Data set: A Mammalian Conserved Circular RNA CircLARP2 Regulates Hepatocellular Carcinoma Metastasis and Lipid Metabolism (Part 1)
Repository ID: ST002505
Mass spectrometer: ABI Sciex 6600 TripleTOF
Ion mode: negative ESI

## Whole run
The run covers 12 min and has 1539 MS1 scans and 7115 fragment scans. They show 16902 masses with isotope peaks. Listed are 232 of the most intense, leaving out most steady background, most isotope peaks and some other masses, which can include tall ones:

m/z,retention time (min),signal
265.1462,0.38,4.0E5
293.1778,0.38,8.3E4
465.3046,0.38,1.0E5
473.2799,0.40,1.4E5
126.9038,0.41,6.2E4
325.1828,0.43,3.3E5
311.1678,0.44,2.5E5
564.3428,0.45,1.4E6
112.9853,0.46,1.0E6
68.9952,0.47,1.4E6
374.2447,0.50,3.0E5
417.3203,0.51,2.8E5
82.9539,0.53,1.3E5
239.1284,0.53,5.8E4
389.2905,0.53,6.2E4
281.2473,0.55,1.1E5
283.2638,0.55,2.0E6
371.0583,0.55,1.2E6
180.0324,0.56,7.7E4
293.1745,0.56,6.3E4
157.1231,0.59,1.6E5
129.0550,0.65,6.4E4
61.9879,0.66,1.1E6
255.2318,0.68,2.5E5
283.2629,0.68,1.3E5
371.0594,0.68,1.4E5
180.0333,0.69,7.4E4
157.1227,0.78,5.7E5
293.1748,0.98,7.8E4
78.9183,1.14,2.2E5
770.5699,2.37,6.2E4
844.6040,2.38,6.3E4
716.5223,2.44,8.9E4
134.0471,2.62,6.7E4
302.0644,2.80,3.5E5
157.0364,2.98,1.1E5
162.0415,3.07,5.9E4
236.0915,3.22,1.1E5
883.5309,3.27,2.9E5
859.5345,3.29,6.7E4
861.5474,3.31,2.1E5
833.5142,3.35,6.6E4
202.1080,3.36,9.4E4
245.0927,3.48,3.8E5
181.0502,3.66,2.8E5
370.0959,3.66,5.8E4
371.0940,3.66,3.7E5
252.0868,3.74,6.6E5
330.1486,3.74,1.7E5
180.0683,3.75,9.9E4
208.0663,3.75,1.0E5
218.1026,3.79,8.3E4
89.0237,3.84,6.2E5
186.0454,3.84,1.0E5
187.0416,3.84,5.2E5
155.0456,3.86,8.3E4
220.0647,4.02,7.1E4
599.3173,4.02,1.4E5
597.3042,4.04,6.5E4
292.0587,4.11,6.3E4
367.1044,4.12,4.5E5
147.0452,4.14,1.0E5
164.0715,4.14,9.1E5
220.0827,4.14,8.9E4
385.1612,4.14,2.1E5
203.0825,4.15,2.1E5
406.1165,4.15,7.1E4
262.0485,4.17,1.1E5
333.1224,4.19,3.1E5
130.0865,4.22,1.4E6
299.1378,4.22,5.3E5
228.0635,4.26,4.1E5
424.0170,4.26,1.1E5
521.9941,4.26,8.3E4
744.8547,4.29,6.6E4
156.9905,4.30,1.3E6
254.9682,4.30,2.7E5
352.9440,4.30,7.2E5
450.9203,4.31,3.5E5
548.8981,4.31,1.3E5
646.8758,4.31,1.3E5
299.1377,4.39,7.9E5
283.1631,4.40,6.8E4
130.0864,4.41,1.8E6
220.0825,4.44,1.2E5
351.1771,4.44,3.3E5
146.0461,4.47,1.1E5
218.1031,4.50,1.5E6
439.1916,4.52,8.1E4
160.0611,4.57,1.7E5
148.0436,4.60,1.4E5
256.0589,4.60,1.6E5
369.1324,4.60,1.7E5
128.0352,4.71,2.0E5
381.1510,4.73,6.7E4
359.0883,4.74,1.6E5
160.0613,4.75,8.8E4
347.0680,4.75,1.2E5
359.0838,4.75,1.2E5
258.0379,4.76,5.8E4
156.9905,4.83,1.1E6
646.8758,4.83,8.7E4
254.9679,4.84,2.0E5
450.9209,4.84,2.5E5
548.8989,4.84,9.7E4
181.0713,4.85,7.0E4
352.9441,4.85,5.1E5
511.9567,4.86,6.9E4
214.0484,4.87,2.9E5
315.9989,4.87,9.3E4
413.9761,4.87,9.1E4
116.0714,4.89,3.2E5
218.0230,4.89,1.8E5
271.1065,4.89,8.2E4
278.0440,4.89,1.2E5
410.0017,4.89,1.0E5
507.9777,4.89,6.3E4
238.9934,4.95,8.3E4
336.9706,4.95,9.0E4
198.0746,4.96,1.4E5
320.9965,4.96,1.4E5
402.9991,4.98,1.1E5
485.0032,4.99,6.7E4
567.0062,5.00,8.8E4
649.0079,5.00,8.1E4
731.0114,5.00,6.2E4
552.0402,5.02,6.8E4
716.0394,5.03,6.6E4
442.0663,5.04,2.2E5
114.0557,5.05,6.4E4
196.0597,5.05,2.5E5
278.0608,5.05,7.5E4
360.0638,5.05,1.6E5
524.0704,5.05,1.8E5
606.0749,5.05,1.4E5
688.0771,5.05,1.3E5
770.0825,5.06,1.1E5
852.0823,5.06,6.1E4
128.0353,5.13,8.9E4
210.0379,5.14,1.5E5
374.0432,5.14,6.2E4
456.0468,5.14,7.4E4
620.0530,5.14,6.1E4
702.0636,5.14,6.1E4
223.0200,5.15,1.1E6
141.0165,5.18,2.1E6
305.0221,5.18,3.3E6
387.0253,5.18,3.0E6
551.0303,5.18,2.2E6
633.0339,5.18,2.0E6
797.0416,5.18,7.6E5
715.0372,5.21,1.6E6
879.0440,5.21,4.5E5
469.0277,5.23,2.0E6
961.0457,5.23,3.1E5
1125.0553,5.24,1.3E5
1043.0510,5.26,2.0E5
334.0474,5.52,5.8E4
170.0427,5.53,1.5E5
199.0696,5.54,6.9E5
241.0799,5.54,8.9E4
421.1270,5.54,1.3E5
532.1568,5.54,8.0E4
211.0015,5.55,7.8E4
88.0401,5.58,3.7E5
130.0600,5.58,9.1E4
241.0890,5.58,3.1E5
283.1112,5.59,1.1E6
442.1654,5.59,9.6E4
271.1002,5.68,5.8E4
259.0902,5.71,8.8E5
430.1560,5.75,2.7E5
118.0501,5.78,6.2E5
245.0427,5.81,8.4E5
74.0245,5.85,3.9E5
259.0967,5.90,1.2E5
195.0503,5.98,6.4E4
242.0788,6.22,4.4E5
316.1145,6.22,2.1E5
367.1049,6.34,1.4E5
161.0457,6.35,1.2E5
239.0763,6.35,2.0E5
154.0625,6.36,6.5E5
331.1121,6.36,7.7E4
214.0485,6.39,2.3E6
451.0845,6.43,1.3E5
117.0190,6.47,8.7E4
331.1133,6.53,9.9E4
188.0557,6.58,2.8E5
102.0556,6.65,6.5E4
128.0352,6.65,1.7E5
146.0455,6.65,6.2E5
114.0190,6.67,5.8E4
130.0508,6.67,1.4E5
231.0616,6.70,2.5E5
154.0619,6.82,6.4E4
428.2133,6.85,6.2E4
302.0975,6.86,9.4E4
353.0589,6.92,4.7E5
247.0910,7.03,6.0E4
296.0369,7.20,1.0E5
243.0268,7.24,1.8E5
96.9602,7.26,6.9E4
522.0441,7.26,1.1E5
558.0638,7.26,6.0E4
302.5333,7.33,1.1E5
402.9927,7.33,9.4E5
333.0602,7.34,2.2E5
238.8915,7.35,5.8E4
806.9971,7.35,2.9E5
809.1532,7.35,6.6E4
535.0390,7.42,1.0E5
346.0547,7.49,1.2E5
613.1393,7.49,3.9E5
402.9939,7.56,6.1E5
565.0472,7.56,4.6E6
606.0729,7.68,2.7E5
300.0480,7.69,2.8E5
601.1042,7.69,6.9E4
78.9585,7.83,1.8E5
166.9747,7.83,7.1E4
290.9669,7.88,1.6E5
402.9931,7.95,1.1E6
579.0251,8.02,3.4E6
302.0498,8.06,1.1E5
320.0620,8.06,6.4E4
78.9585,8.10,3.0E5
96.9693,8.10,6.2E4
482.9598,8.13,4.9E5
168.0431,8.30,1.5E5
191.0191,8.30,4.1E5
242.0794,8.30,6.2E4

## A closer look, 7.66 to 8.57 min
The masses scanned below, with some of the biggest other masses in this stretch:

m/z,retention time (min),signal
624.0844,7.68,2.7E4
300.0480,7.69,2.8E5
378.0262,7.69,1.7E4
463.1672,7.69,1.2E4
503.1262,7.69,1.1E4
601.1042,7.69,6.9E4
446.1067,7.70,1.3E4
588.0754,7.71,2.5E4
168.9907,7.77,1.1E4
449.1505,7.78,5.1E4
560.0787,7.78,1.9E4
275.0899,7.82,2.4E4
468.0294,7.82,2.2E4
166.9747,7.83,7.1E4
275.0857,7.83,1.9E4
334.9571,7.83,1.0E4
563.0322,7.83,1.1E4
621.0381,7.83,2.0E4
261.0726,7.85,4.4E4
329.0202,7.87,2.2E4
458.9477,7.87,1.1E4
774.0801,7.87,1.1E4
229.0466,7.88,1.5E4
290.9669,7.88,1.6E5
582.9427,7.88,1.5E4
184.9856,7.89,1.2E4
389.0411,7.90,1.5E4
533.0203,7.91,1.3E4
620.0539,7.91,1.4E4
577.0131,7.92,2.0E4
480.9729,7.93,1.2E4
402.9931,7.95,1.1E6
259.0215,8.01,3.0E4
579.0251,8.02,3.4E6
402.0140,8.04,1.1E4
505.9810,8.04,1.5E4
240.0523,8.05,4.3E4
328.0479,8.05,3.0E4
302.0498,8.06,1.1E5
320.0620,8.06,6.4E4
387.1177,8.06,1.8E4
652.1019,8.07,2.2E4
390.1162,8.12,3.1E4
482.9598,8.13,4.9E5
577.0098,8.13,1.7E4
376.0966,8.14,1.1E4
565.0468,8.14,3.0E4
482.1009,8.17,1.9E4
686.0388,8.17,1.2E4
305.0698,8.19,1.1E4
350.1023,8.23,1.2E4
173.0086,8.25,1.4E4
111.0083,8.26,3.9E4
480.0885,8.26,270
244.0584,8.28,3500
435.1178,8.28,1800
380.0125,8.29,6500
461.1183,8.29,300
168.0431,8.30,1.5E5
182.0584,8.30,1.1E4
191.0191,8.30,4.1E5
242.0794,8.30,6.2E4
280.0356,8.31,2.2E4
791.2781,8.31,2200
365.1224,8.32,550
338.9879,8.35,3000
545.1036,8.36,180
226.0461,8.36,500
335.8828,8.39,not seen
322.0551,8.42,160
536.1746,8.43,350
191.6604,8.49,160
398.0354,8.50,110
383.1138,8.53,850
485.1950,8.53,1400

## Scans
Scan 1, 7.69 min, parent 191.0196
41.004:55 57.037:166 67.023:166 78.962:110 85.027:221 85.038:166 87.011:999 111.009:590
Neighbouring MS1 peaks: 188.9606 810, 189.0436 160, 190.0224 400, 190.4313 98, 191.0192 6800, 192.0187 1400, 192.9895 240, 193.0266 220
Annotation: Citric acid, C6H8O7, [M-H]-, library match (level 2). SMILES OC(=O)C(O)(CC(=O)O)CC(=O)O.
Peak assignments:
  41.004 C2HO-
  111.009 C5H3O3-

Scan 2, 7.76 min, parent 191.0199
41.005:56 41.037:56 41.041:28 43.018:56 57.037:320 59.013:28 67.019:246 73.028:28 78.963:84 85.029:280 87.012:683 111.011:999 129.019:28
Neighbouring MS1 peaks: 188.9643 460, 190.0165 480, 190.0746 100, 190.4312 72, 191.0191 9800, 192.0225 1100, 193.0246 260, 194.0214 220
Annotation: Ion formula C6H7O7-; adduct and structure open. A better scan would help confirm this. Much of the strong signal is not assigned to this ion.

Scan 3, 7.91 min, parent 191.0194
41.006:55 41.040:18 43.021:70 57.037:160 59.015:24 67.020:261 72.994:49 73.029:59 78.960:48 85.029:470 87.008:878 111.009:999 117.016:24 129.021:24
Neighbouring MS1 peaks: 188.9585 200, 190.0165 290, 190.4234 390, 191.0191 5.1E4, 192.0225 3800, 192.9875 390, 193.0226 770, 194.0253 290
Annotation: Neutral formula C6H8O7 ([M-H]-); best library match Citric acid, SMILES O=C(O)CC(O)(CC(=O)O)C(=O)O.
Peak assignments:
  67.020 C4H3O-
  85.029 C4H5O2-
  87.008 C3H3O3-
  111.009 C5H3O3-

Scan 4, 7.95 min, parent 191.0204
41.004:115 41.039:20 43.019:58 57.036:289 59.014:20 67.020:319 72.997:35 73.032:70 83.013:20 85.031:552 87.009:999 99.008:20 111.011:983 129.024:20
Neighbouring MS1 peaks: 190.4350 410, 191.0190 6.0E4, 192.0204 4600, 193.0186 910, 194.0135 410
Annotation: Putatively Citric acid (C6H8O7, [M-H]-): OC(=O)C(O)(CC(=O)O)CC(=O)O.
Peak assignments:
  41.004 C2HO-
  57.036 C3H5O-
  67.020 C4H3O-
  87.009 C3H3O3-

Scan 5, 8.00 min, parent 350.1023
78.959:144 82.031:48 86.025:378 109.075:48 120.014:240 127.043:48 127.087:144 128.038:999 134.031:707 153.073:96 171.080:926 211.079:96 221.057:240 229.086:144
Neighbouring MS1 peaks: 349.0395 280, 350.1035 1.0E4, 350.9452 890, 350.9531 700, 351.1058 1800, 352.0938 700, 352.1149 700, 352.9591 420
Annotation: Ion formula C12H20N3O7S-; adduct and structure open. Estimated probability 0.99. Likely class: Carboxylic acids and derivatives.
Peak assignments:
  86.025 C3H4NO2-
  127.087 C6H11N2O-
  211.079 C11H15O2S-
  221.057 C10H9N2O4-
  229.086 C6H17N2O5S-

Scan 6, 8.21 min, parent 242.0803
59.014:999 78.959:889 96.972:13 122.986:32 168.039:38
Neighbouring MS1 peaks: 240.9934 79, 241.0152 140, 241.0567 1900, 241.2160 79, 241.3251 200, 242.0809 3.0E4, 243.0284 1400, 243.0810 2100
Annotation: Ion formula C7H17NO6P-; adduct and structure open. Estimated probability 0.95.
Possible structures for C7H18NO6P [M-H]- (probability):
  CN(C)CCOP(=O)(O)OCC(O)CO (10%)
  none of these (90%)
Peak assignments:
  59.014 C2H3O2-
  78.959 O3P-

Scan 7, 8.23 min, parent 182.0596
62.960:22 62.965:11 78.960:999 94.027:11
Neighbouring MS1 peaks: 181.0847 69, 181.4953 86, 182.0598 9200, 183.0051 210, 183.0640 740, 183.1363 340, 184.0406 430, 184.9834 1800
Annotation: Likely formula C5H14NO4P ([M-H]-, ion C5H13NO4P-). Estimated probability 0.98.
Possible structures for C5H14NO4P [M-H]- (probability):
  2-(propylamino)ethyl dihydrogen phosphate, CCCNCCOP(=O)(O)O (in silico) (7%)
  Phosphocholine, C[N+](C)(C)CCOP(=O)([O-])O (6%)
  none of these (87%)
Peak assignments:
  78.960 O3P-

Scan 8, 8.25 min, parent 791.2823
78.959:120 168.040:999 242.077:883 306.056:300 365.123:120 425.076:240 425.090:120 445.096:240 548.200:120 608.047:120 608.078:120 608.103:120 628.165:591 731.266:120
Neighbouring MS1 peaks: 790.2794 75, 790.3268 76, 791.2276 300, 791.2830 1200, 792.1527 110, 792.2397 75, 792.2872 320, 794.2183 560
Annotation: Mass differences fit C2H4O2 to 731.266. Low-mass fragments fit 168.040 C6H6N3O3-.

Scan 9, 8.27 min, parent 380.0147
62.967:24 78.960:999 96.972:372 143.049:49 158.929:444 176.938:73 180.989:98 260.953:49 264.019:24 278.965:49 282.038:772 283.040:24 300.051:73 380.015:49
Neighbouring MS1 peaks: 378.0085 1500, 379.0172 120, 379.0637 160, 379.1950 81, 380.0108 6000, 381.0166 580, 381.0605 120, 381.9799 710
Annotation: Ion formula C8H16NO12P2-; adduct and structure open. Estimated probability 0.98.
Peak assignments:
  78.960 O3P-
  282.038 C8H13NO8P-
  300.051 C8H15NO9P-
  380.015 precursor

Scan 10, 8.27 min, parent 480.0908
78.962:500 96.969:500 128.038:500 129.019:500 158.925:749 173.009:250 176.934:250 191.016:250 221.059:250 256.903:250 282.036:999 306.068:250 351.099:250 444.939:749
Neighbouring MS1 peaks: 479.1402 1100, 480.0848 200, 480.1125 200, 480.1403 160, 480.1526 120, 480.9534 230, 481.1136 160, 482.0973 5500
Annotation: Reads as inorganic or metal-containing ion. Estimated probability 0.80.

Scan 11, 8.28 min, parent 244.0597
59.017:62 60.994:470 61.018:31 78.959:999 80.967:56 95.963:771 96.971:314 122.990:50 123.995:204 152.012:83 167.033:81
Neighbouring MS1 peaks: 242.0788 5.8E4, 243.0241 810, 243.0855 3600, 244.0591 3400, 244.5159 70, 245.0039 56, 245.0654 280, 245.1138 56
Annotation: Candidate ion formulas, none certain: C6H15NO7P- 0.45.

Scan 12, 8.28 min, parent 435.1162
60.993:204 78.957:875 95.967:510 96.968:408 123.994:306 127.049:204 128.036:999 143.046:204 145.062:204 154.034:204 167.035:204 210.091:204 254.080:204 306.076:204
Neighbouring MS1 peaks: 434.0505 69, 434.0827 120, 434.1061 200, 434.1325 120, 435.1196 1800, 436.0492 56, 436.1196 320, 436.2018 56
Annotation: Mass differences fit C5H7NO3 to 306.076. Candidate ion formulas, none certain: C19H23N4O4S2- 0.30.

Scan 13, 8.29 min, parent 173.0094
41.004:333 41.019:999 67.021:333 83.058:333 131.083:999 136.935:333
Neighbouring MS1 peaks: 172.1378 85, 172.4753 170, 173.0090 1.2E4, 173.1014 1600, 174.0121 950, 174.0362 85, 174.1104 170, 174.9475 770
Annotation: Ion formula C6H5O6-; adduct and structure open. A better scan would help confirm this. Much of the strong signal is not assigned to this ion.

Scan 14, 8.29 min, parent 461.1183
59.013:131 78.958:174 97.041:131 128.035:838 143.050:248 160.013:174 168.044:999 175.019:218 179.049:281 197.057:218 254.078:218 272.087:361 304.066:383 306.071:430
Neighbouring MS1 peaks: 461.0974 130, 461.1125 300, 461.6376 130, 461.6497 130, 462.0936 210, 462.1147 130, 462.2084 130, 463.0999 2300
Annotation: Low-mass fragments fit 97.041 C4H5N2O-, 59.013 C2H3O2-.

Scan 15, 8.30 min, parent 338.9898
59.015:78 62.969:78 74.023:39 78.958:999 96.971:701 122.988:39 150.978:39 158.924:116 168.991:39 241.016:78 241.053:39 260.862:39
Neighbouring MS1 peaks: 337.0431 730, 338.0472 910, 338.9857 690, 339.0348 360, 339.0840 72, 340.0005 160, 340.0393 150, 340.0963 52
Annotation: Likely formula C6H14O12P2 ([M-H]-, ion C6H13O12P2-). Estimated probability 0.97. Likely class: Organooxygen compounds.
Peak assignments:
  59.015 C2H3O2-
  78.958 O3P-
  96.971 H2O4P-

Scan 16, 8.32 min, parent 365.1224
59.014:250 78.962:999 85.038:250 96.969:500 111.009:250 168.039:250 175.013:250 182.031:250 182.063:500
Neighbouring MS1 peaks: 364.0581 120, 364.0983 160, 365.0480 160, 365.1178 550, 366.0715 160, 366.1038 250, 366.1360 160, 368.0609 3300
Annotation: Low-mass fragments fit 111.009 C5H3O3-, 59.014 C2H3O2-.

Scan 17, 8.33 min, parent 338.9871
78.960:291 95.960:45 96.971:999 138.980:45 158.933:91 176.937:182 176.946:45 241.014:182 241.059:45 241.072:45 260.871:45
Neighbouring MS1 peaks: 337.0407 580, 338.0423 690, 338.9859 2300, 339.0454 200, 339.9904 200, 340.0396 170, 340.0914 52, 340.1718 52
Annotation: C6H14O12P2, seen as [M-H]-. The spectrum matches Fosfructose, O=P(O)(O)OCC1OC(O)(COP(=O)(O)O)C(O)C1O (MSI level 2). Could also be Fructose 1,6-biphosphate (O=C(C(O)COP(=O)(O)O)C(O)C(O)COP(=O)(O)O).
Peak assignments:
  96.971 H2O4P-
  138.980 C2H4O5P-
  241.014 C6H10O8P-

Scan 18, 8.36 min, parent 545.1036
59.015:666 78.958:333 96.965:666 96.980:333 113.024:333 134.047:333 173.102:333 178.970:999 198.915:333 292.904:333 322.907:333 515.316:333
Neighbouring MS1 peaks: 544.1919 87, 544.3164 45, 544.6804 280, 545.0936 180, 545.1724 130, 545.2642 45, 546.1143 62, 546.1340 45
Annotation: Reads as inorganic or metal-containing ion. Estimated probability 0.65.

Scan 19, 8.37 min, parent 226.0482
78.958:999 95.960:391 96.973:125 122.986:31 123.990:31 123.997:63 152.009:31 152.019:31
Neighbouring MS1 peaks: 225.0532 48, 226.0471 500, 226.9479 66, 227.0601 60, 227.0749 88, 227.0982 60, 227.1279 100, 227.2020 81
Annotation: Likely formula C6H14NO6P ([M-H]-, ion C6H13NO6P-). Estimated probability 0.93.
Peak assignments:
  78.958 O3P-

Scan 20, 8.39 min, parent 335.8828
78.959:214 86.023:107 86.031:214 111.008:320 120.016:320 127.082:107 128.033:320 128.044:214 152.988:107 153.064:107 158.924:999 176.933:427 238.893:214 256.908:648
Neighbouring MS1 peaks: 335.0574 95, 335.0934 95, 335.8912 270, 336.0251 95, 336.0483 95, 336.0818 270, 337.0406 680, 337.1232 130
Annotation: Reads as inorganic or metal-containing ion. Estimated probability 0.80.

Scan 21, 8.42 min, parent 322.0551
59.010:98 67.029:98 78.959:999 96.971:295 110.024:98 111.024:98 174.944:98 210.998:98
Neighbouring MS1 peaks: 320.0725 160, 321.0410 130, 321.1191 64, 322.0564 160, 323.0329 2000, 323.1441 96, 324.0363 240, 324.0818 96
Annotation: Best ion formula, uncertain: C10H16N3O5S2-. This ion alone may not settle the call. Much of the strong signal is not assigned to this ion.

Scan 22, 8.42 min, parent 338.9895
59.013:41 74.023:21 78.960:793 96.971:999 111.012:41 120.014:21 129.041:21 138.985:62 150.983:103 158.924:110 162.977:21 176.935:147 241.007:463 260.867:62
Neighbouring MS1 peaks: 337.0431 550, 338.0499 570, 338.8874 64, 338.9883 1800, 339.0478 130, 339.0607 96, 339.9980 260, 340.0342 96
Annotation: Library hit: Fosfructose; C6H14O12P2; [M-H]-; O=P(O)(O)OCC1OC(O)(COP(=O)(O)O)C(O)C1O. Could also be Fructose 1,6-biphosphate (O=C(C(O)COP(=O)(O)O)C(O)C(O)COP(=O)(O)O).
Peak assignments:
  96.971 H2O4P-

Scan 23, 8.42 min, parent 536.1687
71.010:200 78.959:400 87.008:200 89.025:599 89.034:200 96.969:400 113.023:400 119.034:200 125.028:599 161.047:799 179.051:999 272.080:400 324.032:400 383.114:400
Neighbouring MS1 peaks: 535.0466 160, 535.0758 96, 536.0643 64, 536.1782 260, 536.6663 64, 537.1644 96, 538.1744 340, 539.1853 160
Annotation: Low-mass fragments fit 89.025 C3H5O3-, 87.008 C3H3O3-.

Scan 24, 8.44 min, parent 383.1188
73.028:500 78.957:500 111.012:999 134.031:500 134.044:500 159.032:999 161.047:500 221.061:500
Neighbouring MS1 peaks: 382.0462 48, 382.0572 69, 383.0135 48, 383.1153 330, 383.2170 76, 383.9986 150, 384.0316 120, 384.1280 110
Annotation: Ion formula C14H23O12-; adduct and structure open. A better scan would help confirm this. Much of the strong signal is not assigned to this ion.

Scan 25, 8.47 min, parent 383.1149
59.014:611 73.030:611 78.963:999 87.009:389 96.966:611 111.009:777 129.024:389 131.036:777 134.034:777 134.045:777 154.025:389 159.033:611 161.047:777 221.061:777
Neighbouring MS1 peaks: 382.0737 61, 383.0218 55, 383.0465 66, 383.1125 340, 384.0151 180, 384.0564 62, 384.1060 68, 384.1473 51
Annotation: Best ion formula, uncertain: C14H19N6O5S-. The call may need more than this one scan. Estimated probability 0.74.
Peak assignments:
  59.014 C2H3O2-
  73.030 C3H5O2-
  87.009 C3H3O3-
  111.009 C5H3O3-
  134.045 C4H8NO4-
  154.025 C5H4N3O3-
  159.033 C4H7N4OS-
  161.047 C7H5N4O-
  221.061 C8H9N6S-

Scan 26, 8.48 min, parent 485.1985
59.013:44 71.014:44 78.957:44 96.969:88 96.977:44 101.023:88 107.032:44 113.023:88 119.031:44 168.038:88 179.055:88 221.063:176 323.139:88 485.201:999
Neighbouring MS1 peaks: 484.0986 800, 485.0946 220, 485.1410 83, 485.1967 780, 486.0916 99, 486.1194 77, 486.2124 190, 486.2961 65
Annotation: Low-mass fragments fit 71.014 C3H3O2-, 59.013 C2H3O2-.

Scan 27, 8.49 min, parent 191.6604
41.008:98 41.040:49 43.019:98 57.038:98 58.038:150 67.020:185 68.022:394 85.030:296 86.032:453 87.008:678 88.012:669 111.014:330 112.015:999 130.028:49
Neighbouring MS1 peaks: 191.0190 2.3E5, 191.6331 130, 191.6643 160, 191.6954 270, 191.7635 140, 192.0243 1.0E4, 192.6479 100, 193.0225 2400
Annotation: Unassigned.

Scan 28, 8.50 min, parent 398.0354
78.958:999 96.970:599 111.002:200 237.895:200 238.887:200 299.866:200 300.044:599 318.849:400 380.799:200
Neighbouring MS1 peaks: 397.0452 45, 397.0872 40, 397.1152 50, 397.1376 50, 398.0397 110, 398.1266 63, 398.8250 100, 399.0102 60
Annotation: Reads as inorganic or metal-containing ion. Estimated probability 0.65.

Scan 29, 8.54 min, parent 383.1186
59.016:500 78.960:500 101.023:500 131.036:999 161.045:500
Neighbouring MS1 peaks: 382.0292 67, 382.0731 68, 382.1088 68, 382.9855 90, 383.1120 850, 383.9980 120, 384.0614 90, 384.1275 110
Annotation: Likely formula C14H24O12 ([M-H]-, ion C14H23O12-). Estimated probability 0.73.
Peak assignments:
  101.023 C4H5O3-
  131.036 C5H7O4-
  161.045 C6H9O5-

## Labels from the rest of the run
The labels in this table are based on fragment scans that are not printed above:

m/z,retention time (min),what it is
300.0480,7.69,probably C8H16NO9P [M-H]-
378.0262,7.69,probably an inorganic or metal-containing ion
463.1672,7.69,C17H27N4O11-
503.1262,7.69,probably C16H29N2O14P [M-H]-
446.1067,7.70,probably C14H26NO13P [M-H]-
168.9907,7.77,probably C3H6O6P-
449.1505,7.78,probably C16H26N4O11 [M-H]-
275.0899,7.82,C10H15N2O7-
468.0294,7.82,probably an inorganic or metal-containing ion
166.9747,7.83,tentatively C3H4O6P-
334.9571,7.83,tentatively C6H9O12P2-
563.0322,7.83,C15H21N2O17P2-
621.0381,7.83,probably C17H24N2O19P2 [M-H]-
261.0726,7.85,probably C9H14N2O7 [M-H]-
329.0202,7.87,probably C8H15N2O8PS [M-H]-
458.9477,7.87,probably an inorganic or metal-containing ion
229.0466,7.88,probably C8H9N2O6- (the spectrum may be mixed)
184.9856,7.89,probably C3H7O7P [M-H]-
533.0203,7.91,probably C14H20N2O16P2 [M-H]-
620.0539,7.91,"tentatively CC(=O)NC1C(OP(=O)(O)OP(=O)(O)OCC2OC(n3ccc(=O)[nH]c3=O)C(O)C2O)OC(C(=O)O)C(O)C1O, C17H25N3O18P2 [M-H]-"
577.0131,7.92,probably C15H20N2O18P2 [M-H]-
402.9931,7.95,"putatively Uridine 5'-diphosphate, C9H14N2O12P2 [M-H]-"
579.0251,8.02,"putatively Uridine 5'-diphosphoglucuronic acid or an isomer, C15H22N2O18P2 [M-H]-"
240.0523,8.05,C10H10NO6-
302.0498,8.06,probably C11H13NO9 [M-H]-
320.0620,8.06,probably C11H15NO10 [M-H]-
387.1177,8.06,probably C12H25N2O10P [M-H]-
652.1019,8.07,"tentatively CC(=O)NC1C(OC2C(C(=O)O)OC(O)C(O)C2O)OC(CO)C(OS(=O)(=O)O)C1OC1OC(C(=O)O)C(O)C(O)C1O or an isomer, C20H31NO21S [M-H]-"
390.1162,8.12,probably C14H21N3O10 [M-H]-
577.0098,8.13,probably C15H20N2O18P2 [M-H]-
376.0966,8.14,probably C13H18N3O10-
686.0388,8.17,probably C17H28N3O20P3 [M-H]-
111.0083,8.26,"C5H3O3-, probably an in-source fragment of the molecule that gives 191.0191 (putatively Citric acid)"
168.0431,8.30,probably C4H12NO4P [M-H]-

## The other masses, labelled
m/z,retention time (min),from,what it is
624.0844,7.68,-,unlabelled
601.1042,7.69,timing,probably [2M-H]- of the molecule that gives 300.0480 (C8H16NO9P)
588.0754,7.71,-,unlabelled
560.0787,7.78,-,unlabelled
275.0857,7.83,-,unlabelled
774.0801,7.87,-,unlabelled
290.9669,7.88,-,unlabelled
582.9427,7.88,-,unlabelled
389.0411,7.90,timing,probably [M+CH3COO]- of the molecule that gives 329.0202 (C8H15N2O8PS)
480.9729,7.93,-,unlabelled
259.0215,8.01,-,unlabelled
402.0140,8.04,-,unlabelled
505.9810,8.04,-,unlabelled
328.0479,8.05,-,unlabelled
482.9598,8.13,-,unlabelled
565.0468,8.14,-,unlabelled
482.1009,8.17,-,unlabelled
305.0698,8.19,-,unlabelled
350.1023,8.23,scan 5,C12H20N3O7S-
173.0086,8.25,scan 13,probably C6H5O6- (the spectrum may be mixed)
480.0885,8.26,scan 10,probably an inorganic or metal-containing ion
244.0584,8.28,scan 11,unlabelled
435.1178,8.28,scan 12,unlabelled
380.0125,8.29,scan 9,C8H16NO12P2-
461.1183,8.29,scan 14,unlabelled
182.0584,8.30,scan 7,probably C5H14NO4P [M-H]-
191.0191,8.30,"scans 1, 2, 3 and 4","putatively Citric acid, C6H8O7 [M-H]-"
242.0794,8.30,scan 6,C7H17NO6P-
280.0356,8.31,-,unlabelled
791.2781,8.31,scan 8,unlabelled
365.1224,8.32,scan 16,unlabelled
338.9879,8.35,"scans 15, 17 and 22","putatively Fosfructose or an isomer, C6H14O12P2 [M-H]-"
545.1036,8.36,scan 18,probably an inorganic or metal-containing ion
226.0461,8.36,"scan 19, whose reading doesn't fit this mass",unlabelled
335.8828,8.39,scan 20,"probably an inorganic or metal-containing ion (not in the survey scan, so doubtful)"
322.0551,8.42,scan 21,tentatively C10H16N3O5S2- (the spectrum may be mixed)
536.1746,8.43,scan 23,unlabelled
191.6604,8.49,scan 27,unlabelled
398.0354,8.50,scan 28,probably an inorganic or metal-containing ion
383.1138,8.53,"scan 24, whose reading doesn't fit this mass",unlabelled
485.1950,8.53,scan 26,unlabelled

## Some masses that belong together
- At 7.69 min, 2 masses probably come from one molecule, C8H16NO9P: 300.0480 [M-H]- and 601.1042 [2M-H]-.
- At 7.87 min, 2 masses probably come from one molecule, C8H15N2O8PS: 329.0202 [M-H]- and 389.0411 [M+CH3COO]-.
- At 8.30 min, 2 masses probably come from one molecule, putatively Citric acid (C6H8O7): 191.0191 [M-H]- and 111.0083 fragment.